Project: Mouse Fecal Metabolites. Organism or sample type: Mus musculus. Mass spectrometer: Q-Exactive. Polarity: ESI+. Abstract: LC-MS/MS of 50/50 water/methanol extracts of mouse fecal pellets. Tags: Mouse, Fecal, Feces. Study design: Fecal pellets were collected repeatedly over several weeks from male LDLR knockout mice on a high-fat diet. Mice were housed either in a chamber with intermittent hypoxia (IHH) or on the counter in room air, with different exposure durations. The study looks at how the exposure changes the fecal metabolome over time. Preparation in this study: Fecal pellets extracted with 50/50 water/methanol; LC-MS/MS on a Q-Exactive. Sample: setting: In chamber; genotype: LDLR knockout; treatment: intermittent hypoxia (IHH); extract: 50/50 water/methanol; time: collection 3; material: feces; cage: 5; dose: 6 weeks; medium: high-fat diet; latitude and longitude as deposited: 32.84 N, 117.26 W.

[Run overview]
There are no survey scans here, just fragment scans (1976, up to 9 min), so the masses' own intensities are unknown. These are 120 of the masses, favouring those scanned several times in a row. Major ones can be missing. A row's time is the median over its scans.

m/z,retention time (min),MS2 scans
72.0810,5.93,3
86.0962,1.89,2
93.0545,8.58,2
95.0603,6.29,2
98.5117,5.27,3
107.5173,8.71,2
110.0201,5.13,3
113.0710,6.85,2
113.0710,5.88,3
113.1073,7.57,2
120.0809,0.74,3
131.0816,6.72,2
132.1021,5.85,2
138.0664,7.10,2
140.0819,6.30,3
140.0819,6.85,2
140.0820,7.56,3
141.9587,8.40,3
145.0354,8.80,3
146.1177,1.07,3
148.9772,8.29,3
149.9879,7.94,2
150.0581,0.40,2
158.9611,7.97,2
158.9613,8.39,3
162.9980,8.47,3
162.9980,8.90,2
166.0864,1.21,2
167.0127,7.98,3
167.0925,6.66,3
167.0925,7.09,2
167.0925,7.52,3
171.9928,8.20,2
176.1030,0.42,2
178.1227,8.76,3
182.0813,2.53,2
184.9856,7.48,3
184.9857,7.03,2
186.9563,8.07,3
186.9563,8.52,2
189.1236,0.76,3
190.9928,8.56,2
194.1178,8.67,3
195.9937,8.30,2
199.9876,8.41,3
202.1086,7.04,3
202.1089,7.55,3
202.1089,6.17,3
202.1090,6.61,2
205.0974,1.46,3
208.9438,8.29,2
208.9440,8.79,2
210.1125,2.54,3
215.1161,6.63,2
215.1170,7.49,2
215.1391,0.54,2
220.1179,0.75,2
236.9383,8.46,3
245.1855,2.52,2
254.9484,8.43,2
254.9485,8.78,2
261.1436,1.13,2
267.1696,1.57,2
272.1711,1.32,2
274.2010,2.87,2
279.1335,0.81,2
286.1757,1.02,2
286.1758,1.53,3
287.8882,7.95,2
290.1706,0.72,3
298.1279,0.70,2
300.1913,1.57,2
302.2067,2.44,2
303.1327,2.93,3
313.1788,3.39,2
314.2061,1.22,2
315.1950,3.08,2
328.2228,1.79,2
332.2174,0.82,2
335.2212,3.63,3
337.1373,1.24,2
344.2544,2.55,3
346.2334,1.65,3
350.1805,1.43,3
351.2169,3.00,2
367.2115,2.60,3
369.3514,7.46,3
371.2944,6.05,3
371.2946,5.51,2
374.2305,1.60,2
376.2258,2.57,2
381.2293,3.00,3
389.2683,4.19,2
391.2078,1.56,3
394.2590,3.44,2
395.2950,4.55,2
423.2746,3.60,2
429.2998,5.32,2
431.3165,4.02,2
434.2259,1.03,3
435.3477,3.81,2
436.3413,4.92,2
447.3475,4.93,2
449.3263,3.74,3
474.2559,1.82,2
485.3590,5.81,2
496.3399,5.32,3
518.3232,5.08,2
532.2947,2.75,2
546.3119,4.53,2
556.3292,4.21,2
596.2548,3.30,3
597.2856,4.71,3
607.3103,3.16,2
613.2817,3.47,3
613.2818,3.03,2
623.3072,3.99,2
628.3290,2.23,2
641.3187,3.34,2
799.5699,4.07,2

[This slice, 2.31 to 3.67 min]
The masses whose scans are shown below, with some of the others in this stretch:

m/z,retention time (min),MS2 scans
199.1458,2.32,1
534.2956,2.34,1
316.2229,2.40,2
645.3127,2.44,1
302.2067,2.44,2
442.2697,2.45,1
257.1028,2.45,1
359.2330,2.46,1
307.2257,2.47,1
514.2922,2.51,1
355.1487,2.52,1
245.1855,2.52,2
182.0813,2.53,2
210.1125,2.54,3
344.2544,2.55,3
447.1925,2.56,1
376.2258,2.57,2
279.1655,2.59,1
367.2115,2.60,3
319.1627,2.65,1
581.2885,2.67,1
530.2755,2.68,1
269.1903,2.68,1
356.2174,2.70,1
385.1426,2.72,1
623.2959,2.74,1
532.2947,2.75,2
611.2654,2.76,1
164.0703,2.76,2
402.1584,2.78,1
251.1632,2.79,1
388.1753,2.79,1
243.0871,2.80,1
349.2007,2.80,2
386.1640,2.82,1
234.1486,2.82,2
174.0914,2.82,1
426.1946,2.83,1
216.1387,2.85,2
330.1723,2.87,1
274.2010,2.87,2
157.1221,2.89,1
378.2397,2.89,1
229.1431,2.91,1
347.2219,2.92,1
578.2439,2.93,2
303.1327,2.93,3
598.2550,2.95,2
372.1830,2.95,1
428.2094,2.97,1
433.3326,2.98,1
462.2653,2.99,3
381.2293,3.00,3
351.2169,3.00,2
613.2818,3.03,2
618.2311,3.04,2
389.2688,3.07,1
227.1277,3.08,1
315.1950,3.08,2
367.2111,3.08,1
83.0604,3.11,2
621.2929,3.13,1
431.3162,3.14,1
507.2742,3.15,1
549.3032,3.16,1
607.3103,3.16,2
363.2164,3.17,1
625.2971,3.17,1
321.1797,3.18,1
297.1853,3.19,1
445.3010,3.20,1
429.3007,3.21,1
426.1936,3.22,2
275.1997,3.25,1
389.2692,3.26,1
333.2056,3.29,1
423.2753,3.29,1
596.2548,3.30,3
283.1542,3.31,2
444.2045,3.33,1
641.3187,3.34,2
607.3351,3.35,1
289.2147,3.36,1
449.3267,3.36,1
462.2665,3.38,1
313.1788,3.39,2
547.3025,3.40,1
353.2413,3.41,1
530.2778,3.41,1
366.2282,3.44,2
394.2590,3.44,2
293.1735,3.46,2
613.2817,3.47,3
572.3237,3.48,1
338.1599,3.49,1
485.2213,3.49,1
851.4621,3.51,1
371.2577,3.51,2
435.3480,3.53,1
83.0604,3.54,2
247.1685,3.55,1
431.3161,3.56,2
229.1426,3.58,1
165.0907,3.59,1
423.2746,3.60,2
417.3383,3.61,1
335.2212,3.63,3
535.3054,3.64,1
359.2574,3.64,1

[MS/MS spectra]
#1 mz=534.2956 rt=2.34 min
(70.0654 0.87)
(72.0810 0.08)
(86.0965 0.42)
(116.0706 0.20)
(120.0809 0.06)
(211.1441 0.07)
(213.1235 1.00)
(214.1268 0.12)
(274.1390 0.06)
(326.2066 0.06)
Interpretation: C26H40N5O7+; most likely C26H39N5O7 as [M+H]+. No structure assigned.
Peak assignments: 326.2066: C16H28N3O4+ | 274.1390: C11H20N3O5+ | 213.1235: C10H17N2O3+ | 211.1441: C11H19N2O2+ | 120.0809: C8H10N+ | 116.0706: C5H10NO2+ | 86.0965: C5H12N+ | 72.0810: C4H10N+ | 70.0654: C4H8N+

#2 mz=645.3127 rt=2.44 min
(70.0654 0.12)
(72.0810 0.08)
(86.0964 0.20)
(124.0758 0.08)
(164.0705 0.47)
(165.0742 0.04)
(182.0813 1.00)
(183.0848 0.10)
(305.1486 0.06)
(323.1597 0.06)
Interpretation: Low-mass fragments fit 86.0964 C5H12N+, 72.0810 C4H10N+, 70.0654 C4H8N+.

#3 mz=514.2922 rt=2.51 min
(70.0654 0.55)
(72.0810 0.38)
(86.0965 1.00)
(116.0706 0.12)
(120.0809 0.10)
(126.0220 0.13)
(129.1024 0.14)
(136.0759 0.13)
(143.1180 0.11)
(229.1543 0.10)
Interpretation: Low-mass fragments fit 120.0809 C8H10N+, 116.0706 C5H10NO2+, 86.0965 C5H12N+, 72.0810 C4H10N+, 70.0654 C4H8N+.

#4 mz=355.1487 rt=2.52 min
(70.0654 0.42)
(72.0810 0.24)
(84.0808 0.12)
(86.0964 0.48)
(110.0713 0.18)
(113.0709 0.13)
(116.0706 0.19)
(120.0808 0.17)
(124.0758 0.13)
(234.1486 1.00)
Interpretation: Formula candidates: C16H23N2O7+ 0.18. Low-mass fragments fit 120.0808 C8H10N+, 116.0706 C5H10NO2+, 113.0709 C5H9N2O+, 86.0964 C5H12N+, 84.0808 C5H10N+, 72.0810 C4H10N+, 70.0654 C4H8N+.

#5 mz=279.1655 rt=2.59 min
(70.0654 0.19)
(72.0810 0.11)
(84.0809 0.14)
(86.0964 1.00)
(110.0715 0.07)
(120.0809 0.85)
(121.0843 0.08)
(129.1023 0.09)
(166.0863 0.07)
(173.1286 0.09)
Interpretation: Formula candidates: C10H23N4O5+ 0.09. Low-mass fragments fit 120.0809 C8H10N+, 86.0964 C5H12N+, 84.0809 C5H10N+, 72.0810 C4H10N+, 70.0654 C4H8N+.

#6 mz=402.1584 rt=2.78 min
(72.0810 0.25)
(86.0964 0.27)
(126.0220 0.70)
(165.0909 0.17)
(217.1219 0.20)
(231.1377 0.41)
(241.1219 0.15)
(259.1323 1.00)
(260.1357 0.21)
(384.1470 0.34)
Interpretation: C18H28NO7S+; most likely C18H27NO7S as [M+H]+. No structure assigned.
Possible structures for C18H27NO7S [M+H]+ (probability): CC1=C(C)C(=O)C(CCC(C)(O)CCC(=O)NCCS(=O)(=O)O)=C(C)C1=O (in silico): 0.11 | something else: 0.89
Peak assignments: 384.1470: C18H26NO6S+ | 259.1323: C16H19O3+ | 241.1219: C16H17O2+ | 231.1377: C15H19O2+ | 217.1219: C14H17O2+ | 165.0909: C10H13O2+ | 126.0220: C2H8NO3S+ | 86.0964: C5H12N+ | 72.0810: C4H10N+

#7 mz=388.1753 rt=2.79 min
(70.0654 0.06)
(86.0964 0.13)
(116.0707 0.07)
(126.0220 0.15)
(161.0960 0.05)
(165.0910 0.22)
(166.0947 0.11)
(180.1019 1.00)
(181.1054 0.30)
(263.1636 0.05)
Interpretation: Low-mass fragments fit 116.0707 C5H10NO2+, 86.0964 C5H12N+, 70.0654 C4H8N+.

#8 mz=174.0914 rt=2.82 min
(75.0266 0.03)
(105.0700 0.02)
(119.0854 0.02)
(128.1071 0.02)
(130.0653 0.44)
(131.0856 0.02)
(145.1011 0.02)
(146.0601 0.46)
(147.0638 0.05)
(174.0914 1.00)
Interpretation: Composition C11H12NO+; not identified further.
Peak assignments: 174.0914: C11H12NO+ precursor | 146.0601: C9H8NO+ | 131.0856: C10H11+ | 130.0653: C9H8N+ | 119.0854: C9H11+

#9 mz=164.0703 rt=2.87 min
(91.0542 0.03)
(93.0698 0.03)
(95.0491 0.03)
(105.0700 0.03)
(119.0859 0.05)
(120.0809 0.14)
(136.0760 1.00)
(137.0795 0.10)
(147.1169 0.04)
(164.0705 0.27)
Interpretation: Composition C9H10NO2+; not identified further.
Peak assignments: 164.0705: C9H10NO2+ precursor | 136.0760: C8H10NO+ | 120.0809: C8H10N+

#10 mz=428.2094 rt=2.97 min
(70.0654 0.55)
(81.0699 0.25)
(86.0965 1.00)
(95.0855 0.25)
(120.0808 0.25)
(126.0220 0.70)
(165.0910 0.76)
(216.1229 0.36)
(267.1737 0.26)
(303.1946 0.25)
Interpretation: Formula candidates: C21H34NO6S+ 0.80. Top candidate: [M+H]+ of C21H33NO6S. If C21H34NO6S+: assigned ions: 303.1946 C19H27O3+, 267.1737 C19H23O+, 216.1229 C10H18NO4+, 165.0910 C10H13O2+, 126.0220 C2H8NO3S+, 120.0808 C8H10N+, 95.0855 C7H11+, 86.0965 C5H12N+, 81.0699 C6H9+, 70.0654 C4H8N+.

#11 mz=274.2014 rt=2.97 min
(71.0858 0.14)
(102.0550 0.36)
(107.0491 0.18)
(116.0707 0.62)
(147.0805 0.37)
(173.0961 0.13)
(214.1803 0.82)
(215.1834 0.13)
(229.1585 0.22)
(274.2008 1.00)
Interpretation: C14H28NO4+; most likely C14H27NO4 as [M+H]+. No structure assigned.
Peak assignments: 274.2008: C14H28NO4+ precursor | 214.1803: C12H24NO2+ | 147.0805: C10H11O+ | 116.0707: C5H10NO2+ | 107.0491: C7H7O+ | 102.0550: C4H8NO2+ | 71.0858: C5H11+

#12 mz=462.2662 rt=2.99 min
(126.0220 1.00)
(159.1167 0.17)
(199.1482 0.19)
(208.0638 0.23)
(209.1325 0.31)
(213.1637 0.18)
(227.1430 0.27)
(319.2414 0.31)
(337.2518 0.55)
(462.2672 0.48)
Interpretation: Best ion formula, uncertain: C26H40NO4S+.
Peak assignments: 462.2672: C26H40NO4S+ precursor | 337.2518: C24H33O+ | 319.2414: C24H31+ | 227.1430: C16H19O+ | 213.1637: C16H21+ | 209.1325: C16H17+ | 208.0638: C7H14NO4S+ | 199.1482: C15H19+ | 159.1167: C12H15+ | 126.0220: C2H8NO3S+

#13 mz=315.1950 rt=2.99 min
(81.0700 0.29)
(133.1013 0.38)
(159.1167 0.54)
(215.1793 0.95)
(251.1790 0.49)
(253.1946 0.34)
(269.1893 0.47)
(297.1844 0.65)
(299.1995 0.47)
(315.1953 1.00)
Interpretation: Precursor loses H2O to 297.1844, CH2O2 to 269.1893, CH2O2 + H2O to 251.1790. Low-mass fragments fit 159.1167 C12H15+, 133.1013 C10H13+, 81.0700 C6H9+.

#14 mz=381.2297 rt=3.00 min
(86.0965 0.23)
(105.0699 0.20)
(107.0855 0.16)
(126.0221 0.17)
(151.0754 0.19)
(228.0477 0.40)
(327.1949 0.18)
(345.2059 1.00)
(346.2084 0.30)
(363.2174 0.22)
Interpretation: Low-mass fragments fit 107.0855 C8H11+, 105.0699 C8H9+, 86.0965 C5H12N+.

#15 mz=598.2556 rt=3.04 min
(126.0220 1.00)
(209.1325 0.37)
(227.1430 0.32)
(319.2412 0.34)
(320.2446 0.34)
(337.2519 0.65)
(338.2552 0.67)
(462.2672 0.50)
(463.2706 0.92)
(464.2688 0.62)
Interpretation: Unassigned.

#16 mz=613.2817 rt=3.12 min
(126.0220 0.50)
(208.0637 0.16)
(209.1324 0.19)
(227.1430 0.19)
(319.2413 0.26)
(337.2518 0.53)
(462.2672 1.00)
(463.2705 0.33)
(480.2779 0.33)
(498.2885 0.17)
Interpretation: [M+NH4]+ of C26H45NO10S2; a weak lead is 3-Sulfocholyltaurine, CC(CCC(=O)NCCS(=O)(=O)O)C1CCC2C3C(O)CC4CC(OS(=O)(=O)O)CCC4(C)C3CC(O)C12C or something close to it. Likely class: Steroids and steroid derivatives.
Possible structures for C26H45NO10S2 [M+NH4]+ (probability): 3-Sulfocholyltaurine, CC(CCC(=O)NCCS(=O)(=O)O)C1CCC2C3C(O)CC4CC(OS(=O)(=O)O)CCC4(C)C3CC(O)C12C: 0.28 | CC(CCC(=O)NCCS(=O)(=O)O)C1CCC2C3C(OS(=O)(=O)O)CC4CC(O)CCC4(C)C3CC(O)C12C: 0.14 | CC(CCC(=O)NCCS(=O)(=O)O)C1CCC2C3C(O)CC4CC(O)CCC4(C)C3CC(OS(=O)(=O)O)C12C (in silico): 0.03 | something else: 0.55
Peak assignments: 480.2779: C22H42NO10+ | 462.2672: C22H40NO9+ | 227.1430: C16H19O+ | 208.0637: C7H14NO4S+ | 126.0220: C2H8NO3S+

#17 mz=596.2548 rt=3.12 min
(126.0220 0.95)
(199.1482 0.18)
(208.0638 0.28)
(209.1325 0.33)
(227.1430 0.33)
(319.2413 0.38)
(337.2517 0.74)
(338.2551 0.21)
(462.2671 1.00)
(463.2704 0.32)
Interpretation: [M+H]+ of C26H45NO10S2; a weak lead is 3-Sulfocholyltaurine, CC(CCC(=O)NCCS(=O)(=O)O)C1CCC2C3C(O)CC4CC(OS(=O)(=O)O)CCC4(C)C3CC(O)C12C or something close to it. Likely class: Steroids and steroid derivatives.
Possible structures for C26H45NO10S2 [M+H]+ (probability): 3-Sulfocholyltaurine, CC(CCC(=O)NCCS(=O)(=O)O)C1CCC2C3C(O)CC4CC(OS(=O)(=O)O)CCC4(C)C3CC(O)C12C: 0.40 | CC(CCC(=O)NCCS(=O)(=O)O)C1CCC2C3C(OS(=O)(=O)O)CC4CC(O)CCC4(C)C3CC(O)C12C: 0.13 | CC(CCC(=O)NCCS(=O)(=O)O)C1CCC2C3C(OS(=O)(=O)O)C(O)C4CC(O)CCC4(C)C3CCC12C: 0.06 | something else: 0.41
Peak assignments: 462.2671: C22H40NO9+ | 337.2517: C24H33O+ | 319.2413: C24H31+ | 227.1430: C16H19O+ | 209.1325: C16H17+ | 208.0638: C7H14NO4S+ | 199.1482: C15H19+ | 126.0220: C2H8NO3S+

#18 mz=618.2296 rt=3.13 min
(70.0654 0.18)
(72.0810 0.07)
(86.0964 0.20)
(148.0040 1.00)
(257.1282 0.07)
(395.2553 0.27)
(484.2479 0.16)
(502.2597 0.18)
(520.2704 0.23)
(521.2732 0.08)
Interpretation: Low-mass fragments fit 86.0964 C5H12N+, 72.0810 C4H10N+, 70.0654 C4H8N+.

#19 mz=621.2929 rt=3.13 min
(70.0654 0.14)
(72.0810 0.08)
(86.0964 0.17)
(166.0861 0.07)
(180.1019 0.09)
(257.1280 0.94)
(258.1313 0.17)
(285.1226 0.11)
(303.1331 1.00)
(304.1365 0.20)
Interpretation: C33H41N4O8+; most likely C33H40N4O8 as [M+H]+. No structure assigned. A better scan would help confirm this.
Peak assignments: 303.1331: C16H19N2O4+ | 285.1226: C16H17N2O3+ | 257.1280: C15H17N2O2+ | 180.1019: C10H14NO2+ | 166.0861: C9H12NO2+ | 86.0964: C5H12N+ | 72.0810: C4H10N+ | 70.0654: C4H8N+

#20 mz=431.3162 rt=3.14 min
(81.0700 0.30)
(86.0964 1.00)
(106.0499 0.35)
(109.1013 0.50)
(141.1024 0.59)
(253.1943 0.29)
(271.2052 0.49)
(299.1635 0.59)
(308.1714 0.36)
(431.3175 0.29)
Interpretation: Low-mass fragments fit 109.1013 C8H13+, 106.0499 C3H8NO3+, 86.0964 C5H12N+, 81.0700 C6H9+.

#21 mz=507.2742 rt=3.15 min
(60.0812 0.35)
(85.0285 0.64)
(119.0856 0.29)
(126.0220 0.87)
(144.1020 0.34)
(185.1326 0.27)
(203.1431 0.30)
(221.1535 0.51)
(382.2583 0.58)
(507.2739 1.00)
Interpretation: C23H43N2O8S+; most likely C23H42N2O8S as [M+H]+. No structure assigned.
Possible structures for C23H42N2O8S [M+H]+ (probability): C[N+](C)(C)CC(CC(=O)[O-])OC(=O)CCCCCCCC=CCCCC(=O)NCCS(=O)(=O)O (in silico): 0.11 | something else: 0.89
Peak assignments: 507.2739: C23H43N2O8S+ precursor | 382.2583: C21H36NO5+ | 221.1535: C14H21O2+ | 203.1431: C14H19O+ | 185.1326: C14H17+ | 144.1020: C7H14NO2+ | 126.0220: C2H8NO3S+ | 119.0856: C9H11+ | 85.0285: C4H5O2+ | 60.0812: C3H10N+

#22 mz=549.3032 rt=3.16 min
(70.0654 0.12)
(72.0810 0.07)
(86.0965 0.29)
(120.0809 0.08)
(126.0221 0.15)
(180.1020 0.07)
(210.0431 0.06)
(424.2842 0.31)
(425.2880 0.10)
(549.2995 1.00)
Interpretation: Low-mass fragments fit 120.0809 C8H10N+, 86.0965 C5H12N+, 72.0810 C4H10N+, 70.0654 C4H8N+.

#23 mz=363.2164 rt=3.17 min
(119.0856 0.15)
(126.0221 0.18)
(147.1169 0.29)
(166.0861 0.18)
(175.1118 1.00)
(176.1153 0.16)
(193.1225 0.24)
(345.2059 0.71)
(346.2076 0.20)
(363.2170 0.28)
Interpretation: Precursor loses H2O to 345.2059. Low-mass fragments fit 147.1169 C11H15+, 119.0856 C9H11+.

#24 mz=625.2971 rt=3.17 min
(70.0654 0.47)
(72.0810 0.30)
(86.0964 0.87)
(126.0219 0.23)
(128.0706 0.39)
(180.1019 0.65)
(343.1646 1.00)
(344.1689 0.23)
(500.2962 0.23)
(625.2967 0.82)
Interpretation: Low-mass fragments fit 86.0964 C5H12N+, 72.0810 C4H10N+, 70.0654 C4H8N+.

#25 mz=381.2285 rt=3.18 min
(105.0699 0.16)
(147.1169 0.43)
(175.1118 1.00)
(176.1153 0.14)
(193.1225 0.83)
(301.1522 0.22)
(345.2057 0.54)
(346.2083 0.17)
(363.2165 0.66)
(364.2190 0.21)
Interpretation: C21H33O6+; most likely C21H32O6 as [M+H]+. No structure assigned.
Peak assignments: 363.2165: C21H31O5+ | 345.2057: C21H29O4+ | 193.1225: C12H17O2+ | 175.1118: C12H15O+ | 147.1169: C11H15+ | 105.0699: C8H9+

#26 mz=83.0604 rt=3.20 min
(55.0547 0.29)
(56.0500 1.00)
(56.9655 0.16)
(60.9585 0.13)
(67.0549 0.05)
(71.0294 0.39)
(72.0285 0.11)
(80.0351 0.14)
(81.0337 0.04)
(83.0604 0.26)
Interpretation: C4H7N2+; most likely C4H6N2 as [M+H]+. No structure assigned.

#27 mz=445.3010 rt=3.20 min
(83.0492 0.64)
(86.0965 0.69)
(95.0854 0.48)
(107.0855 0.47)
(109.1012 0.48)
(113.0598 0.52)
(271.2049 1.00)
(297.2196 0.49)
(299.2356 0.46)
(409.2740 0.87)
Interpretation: Low-mass fragments fit 109.1012 C8H13+, 107.0855 C8H11+, 95.0854 C7H11+, 86.0965 C5H12N+.

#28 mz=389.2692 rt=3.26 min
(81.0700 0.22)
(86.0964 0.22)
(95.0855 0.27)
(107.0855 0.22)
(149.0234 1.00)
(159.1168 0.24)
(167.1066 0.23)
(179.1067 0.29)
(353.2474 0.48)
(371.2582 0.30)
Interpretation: Precursor loses H2O to 371.2582, 2 H2O to 353.2474. Low-mass fragments fit 159.1168 C12H15+, 107.0855 C8H11+, 95.0855 C7H11+, 86.0964 C5H12N+, 81.0700 C6H9+.

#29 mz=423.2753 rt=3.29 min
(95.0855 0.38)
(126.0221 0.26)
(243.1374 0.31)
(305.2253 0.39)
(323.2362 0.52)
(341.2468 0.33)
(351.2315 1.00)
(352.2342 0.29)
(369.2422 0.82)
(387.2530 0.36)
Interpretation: Formula candidates: C25H35N4O2+ 0.27. Precursor loses 2 H2O to 387.2530. Low-mass fragments fit 95.0855 C7H11+.

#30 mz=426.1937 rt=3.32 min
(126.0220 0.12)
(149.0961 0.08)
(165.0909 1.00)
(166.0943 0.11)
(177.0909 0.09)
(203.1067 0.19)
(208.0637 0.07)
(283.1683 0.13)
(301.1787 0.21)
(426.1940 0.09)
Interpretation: C21H32NO6S+; most likely C21H31NO6S as [M+H]+. No structure assigned.
Peak assignments: 426.1940: C21H32NO6S+ precursor | 301.1787: C19H25O3+ | 283.1683: C19H23O2+ | 208.0637: C7H14NO4S+ | 203.1067: C13H15O2+ | 177.0909: C11H13O2+ | 165.0909: C10H13O2+ | 149.0961: C10H13O+ | 126.0220: C2H8NO3S+

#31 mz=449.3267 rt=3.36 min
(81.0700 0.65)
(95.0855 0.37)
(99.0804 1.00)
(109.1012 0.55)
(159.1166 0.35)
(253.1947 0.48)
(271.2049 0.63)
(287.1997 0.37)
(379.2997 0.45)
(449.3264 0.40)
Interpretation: Formula candidates: C28H41N4O+ 0.28. Low-mass fragments fit 159.1166 C12H15+, 109.1012 C8H13+, 95.0855 C7H11+, 81.0700 C6H9+.

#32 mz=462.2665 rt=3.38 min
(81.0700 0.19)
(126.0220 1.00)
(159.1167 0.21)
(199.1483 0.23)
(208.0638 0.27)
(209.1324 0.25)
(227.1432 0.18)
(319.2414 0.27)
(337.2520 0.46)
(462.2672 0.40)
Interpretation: Best ion formula, uncertain: C26H40NO4S+.
Peak assignments: 462.2672: C26H40NO4S+ precursor | 337.2520: C24H33O+ | 319.2414: C24H31+ | 227.1432: C16H19O+ | 209.1324: C16H17+ | 208.0638: C7H14NO4S+ | 199.1483: C15H19+ | 159.1167: C12H15+ | 126.0220: C2H8NO3S+ | 81.0700: C6H9+

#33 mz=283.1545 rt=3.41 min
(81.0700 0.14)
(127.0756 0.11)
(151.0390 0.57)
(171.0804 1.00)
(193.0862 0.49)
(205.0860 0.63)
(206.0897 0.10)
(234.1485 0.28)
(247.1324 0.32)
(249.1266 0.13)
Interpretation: C15H23O5+; most likely C15H22O5 as [M+H]+. No structure assigned.
Peak assignments: 247.1324: C15H19O3+ | 205.0860: C12H13O3+ | 193.0862: C11H13O3+ | 171.0804: C12H11O+ | 151.0390: C8H7O3+ | 127.0756: C7H11O2+ | 81.0700: C6H9+

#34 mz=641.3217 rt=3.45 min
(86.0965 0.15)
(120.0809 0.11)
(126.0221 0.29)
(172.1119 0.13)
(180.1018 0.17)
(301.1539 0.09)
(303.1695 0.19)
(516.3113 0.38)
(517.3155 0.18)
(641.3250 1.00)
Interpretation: Formula candidates: C38H45N2O7+ 0.17. Low-mass fragments fit 172.1119 C12H14N+, 120.0809 C8H10N+, 86.0965 C5H12N+.

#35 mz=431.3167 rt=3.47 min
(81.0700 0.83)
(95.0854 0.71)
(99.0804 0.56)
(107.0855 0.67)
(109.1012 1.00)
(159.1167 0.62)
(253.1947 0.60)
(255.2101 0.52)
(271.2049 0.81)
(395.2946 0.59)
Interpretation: Precursor loses 2 H2O to 395.2946. Low-mass fragments fit 159.1167 C12H15+, 109.1012 C8H13+, 107.0855 C8H11+, 95.0854 C7H11+, 81.0700 C6H9+.

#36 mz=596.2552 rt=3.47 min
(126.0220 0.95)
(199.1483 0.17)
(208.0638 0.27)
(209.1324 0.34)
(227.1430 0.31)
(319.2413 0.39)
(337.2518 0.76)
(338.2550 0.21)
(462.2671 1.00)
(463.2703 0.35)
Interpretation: [M+H]+ of C26H45NO10S2; a weak lead is 3-Sulfocholyltaurine, CC(CCC(=O)NCCS(=O)(=O)O)C1CCC2C3C(O)CC4CC(OS(=O)(=O)O)CCC4(C)C3CC(O)C12C or something close to it.
Possible structures for C26H45NO10S2 [M+H]+ (probability): 3-Sulfocholyltaurine, CC(CCC(=O)NCCS(=O)(=O)O)C1CCC2C3C(O)CC4CC(OS(=O)(=O)O)CCC4(C)C3CC(O)C12C: 0.40 | CC(CCC(=O)NCCS(=O)(=O)O)C1CCC2C3C(OS(=O)(=O)O)CC4CC(O)CCC4(C)C3CC(O)C12C: 0.13 | CC(CCC(=O)NCCS(=O)(=O)O)C1CCC2C3C(OS(=O)(=O)O)C(O)C4CC(O)CCC4(C)C3CCC12C: 0.06 | something else: 0.41
Peak assignments: 462.2671: C22H40NO9+ | 337.2518: C24H33O+ | 319.2413: C24H31+ | 227.1430: C16H19O+ | 209.1324: C16H17+ | 208.0638: C7H14NO4S+ | 199.1483: C15H19+ | 126.0220: C2H8NO3S+

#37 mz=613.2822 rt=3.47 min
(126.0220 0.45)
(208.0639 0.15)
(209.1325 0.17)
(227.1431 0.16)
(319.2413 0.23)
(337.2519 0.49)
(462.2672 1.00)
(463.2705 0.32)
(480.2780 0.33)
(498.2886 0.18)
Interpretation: [M+NH4]+ of C26H45NO10S2; a weak lead is 3-Sulfocholyltaurine, CC(CCC(=O)NCCS(=O)(=O)O)C1CCC2C3C(O)CC4CC(OS(=O)(=O)O)CCC4(C)C3CC(O)C12C or something close to it.
Possible structures for C26H45NO10S2 [M+NH4]+ (probability): 3-Sulfocholyltaurine, CC(CCC(=O)NCCS(=O)(=O)O)C1CCC2C3C(O)CC4CC(OS(=O)(=O)O)CCC4(C)C3CC(O)C12C: 0.28 | CC(CCC(=O)NCCS(=O)(=O)O)C1CCC2C3C(OS(=O)(=O)O)CC4CC(O)CCC4(C)C3CC(O)C12C: 0.14 | CC(CCC(=O)NCCS(=O)(=O)O)C1CCC2C3C(O)CC4CC(O)CCC4(C)C3CC(OS(=O)(=O)O)C12C (in silico): 0.03 | something else: 0.55
Peak assignments: 498.2886: C23H48NO6S2+ | 480.2780: C22H42NO10+ | 462.2672: C22H40NO9+ | 227.1431: C16H19O+ | 208.0639: C7H14NO4S+ | 126.0220: C2H8NO3S+

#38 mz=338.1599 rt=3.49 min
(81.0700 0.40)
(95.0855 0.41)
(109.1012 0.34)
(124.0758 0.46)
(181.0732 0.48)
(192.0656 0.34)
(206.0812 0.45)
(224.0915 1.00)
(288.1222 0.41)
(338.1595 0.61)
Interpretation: Composition C17H24NO6+; not identified further.
Peak assignments: 338.1595: C17H24NO6+ precursor | 288.1222: C16H18NO4+ | 224.0915: C11H14NO4+ | 206.0812: C11H12NO3+ | 192.0656: C10H10NO3+ | 181.0732: C9H11NO3+• | 124.0758: C7H10NO+ | 109.1012: C8H13+ | 95.0855: C7H11+ | 81.0700: C6H9+

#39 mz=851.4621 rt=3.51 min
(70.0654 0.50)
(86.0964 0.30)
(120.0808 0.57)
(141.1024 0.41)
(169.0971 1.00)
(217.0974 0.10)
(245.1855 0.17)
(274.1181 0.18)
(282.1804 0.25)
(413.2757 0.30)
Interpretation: Composition C43H63N8O10+; not identified further.
Peak assignments: 282.1804: C14H24N3O3+ | 274.1181: C14H16N3O3+ | 245.1855: C12H25N2O3+ | 217.0974: C12H13N2O2+ | 169.0971: C8H13N2O2+ | 141.1024: C7H13N2O+ | 120.0808: C8H10N+ | 86.0964: C5H12N+ | 70.0654: C4H8N+

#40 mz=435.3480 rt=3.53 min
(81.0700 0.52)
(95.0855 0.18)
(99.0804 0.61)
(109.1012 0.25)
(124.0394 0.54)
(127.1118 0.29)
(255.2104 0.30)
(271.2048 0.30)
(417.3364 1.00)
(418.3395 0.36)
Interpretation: C27H47O4+; most likely C27H46O4 as [M+H]+. No structure assigned.
Peak assignments: 417.3364: C27H45O3+ | 127.1118: C8H15O+ | 109.1012: C8H13+ | 99.0804: C6H11O+ | 95.0855: C7H11+ | 81.0700: C6H9+

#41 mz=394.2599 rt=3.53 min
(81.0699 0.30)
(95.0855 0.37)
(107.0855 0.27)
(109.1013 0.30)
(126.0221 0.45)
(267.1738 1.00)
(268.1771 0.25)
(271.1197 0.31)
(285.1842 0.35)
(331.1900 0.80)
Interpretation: C22H36NO5+; most likely C22H32O5 as [M+NH4]+. No structure assigned.
Peak assignments: 331.1900: C20H27O4+ | 285.1842: C19H25O2+ | 267.1738: C19H23O+ | 109.1013: C8H13+ | 107.0855: C8H11+ | 95.0855: C7H11+ | 81.0699: C6H9+

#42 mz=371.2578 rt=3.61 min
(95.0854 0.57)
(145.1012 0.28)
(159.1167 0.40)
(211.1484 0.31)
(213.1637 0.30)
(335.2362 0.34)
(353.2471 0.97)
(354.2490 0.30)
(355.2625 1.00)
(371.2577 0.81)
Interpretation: Composition C24H35O3+; not identified further.
Peak assignments: 371.2577: C24H35O3+ precursor | 353.2471: C24H33O2+ | 335.2362: C24H31O+ | 213.1637: C16H21+ | 211.1484: C16H19+ | 159.1167: C12H15+ | 145.1012: C11H13+ | 95.0854: C7H11+

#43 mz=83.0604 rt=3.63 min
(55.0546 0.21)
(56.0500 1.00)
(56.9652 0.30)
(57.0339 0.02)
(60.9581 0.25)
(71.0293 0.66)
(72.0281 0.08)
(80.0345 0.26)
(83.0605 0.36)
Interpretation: Composition C4H7N2+; not identified further. A better scan would help confirm this.

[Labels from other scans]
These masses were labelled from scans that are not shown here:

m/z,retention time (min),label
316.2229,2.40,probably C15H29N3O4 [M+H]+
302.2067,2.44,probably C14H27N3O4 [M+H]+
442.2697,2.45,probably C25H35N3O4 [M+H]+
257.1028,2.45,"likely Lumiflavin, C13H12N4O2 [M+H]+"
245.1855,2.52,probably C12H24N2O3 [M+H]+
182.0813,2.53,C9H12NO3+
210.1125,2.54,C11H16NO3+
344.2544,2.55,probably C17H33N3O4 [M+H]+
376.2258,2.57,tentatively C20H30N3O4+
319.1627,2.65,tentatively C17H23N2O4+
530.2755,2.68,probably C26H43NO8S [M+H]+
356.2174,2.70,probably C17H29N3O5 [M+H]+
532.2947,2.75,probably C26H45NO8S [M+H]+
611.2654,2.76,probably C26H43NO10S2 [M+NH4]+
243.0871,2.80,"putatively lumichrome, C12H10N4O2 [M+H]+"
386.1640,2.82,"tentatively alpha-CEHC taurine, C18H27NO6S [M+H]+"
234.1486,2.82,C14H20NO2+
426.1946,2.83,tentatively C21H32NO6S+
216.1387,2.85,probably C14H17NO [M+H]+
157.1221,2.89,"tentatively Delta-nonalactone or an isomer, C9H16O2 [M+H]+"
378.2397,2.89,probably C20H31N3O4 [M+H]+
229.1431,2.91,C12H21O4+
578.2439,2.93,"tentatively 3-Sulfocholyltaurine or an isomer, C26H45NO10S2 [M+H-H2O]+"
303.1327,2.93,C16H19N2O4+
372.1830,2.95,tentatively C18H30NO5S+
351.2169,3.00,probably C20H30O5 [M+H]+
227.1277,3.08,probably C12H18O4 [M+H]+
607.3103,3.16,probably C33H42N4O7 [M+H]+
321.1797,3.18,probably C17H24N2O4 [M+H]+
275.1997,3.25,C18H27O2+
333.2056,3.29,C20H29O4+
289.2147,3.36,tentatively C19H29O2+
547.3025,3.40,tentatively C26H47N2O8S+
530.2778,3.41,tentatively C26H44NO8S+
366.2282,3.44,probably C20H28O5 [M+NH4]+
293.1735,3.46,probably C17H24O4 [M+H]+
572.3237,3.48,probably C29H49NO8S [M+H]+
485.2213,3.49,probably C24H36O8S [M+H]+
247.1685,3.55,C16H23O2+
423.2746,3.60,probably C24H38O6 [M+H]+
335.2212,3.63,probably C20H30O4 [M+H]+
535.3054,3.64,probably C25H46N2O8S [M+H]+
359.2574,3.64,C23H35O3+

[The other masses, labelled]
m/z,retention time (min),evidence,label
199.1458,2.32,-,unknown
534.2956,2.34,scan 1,probably C26H39N5O7 [M+H]+
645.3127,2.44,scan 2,unknown
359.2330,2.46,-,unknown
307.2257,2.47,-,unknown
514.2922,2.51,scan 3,unknown
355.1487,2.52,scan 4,unknown
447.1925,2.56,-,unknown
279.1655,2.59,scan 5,unknown
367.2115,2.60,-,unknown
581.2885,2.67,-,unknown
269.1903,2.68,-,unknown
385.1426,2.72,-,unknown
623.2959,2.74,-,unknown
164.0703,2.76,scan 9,C9H10NO2+
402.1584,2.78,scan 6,probably C18H27NO7S [M+H]+
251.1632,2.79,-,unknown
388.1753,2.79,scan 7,unknown
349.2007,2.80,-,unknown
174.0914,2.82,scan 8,C11H12NO+
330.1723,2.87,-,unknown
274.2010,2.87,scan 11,probably C14H27NO4 [M+H]+
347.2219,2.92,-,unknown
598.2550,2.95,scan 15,unknown
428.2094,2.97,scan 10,unknown
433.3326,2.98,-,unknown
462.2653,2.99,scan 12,tentatively C26H40NO4S+
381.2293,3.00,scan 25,probably C21H32O6 [M+H]+
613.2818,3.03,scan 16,"tentatively 3-Sulfocholyltaurine or an isomer, C26H45NO10S2 [M+NH4]+"
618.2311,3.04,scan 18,unknown
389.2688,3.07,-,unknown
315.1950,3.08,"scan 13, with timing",probably [M+H-2H2O]+ of the molecule that gives 351.2169 (C20H30O5)
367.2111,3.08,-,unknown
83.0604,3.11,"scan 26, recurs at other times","probably C4H6N2 [M+H]+ (perhaps background, or a peak's tail)"
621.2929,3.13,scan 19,probably C33H40N4O8 [M+H]+
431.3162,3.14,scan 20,unknown
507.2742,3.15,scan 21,probably C23H42N2O8S [M+H]+
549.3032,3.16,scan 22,unknown
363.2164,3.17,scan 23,unknown
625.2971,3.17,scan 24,unknown
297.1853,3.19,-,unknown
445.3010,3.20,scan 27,unknown
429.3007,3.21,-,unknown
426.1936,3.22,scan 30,probably C21H31NO6S [M+H]+
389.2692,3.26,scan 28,unknown
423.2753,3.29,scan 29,unknown
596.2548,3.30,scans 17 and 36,"tentatively 3-Sulfocholyltaurine or an isomer, C26H45NO10S2 [M+H]+"
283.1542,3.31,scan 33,probably C15H22O5 [M+H]+
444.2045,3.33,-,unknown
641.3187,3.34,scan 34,unknown
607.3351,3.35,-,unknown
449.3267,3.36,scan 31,unknown
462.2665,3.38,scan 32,tentatively C26H40NO4S+
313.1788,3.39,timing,probably [M+H-2H2O]+ of the molecule that gives 366.2282 (C20H28O5)
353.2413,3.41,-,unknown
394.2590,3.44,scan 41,probably C22H32O5 [M+NH4]+
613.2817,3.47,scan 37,"tentatively 3-Sulfocholyltaurine or an isomer, C26H45NO10S2 [M+NH4]+"
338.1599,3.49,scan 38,C17H24NO6+
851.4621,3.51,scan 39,C43H63N8O10+
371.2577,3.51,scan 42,C24H35O3+
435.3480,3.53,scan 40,probably C27H46O4 [M+H]+
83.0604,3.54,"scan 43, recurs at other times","probably C4H7N2+ (perhaps background, or a peak's tail)"
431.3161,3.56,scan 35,unknown
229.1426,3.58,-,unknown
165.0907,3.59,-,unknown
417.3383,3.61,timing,probably [M+H-H2O]+ of the molecule that gives 435.3480 (C27H46O4)

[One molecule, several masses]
- At 3.00 min, 2 masses probably come from one molecule, C20H30O5: 351.2169 [M+H]+ and 315.1950 [M+H-2H2O]+.
- At 3.44 min, 2 masses probably come from one molecule, C20H28O5: 366.2282 [M+NH4]+ and 313.1788 [M+H-2H2O]+.
- At 3.53 min, 2 masses probably come from one molecule, C27H46O4: 435.3480 [M+H]+ and 417.3383 [M+H-H2O]+.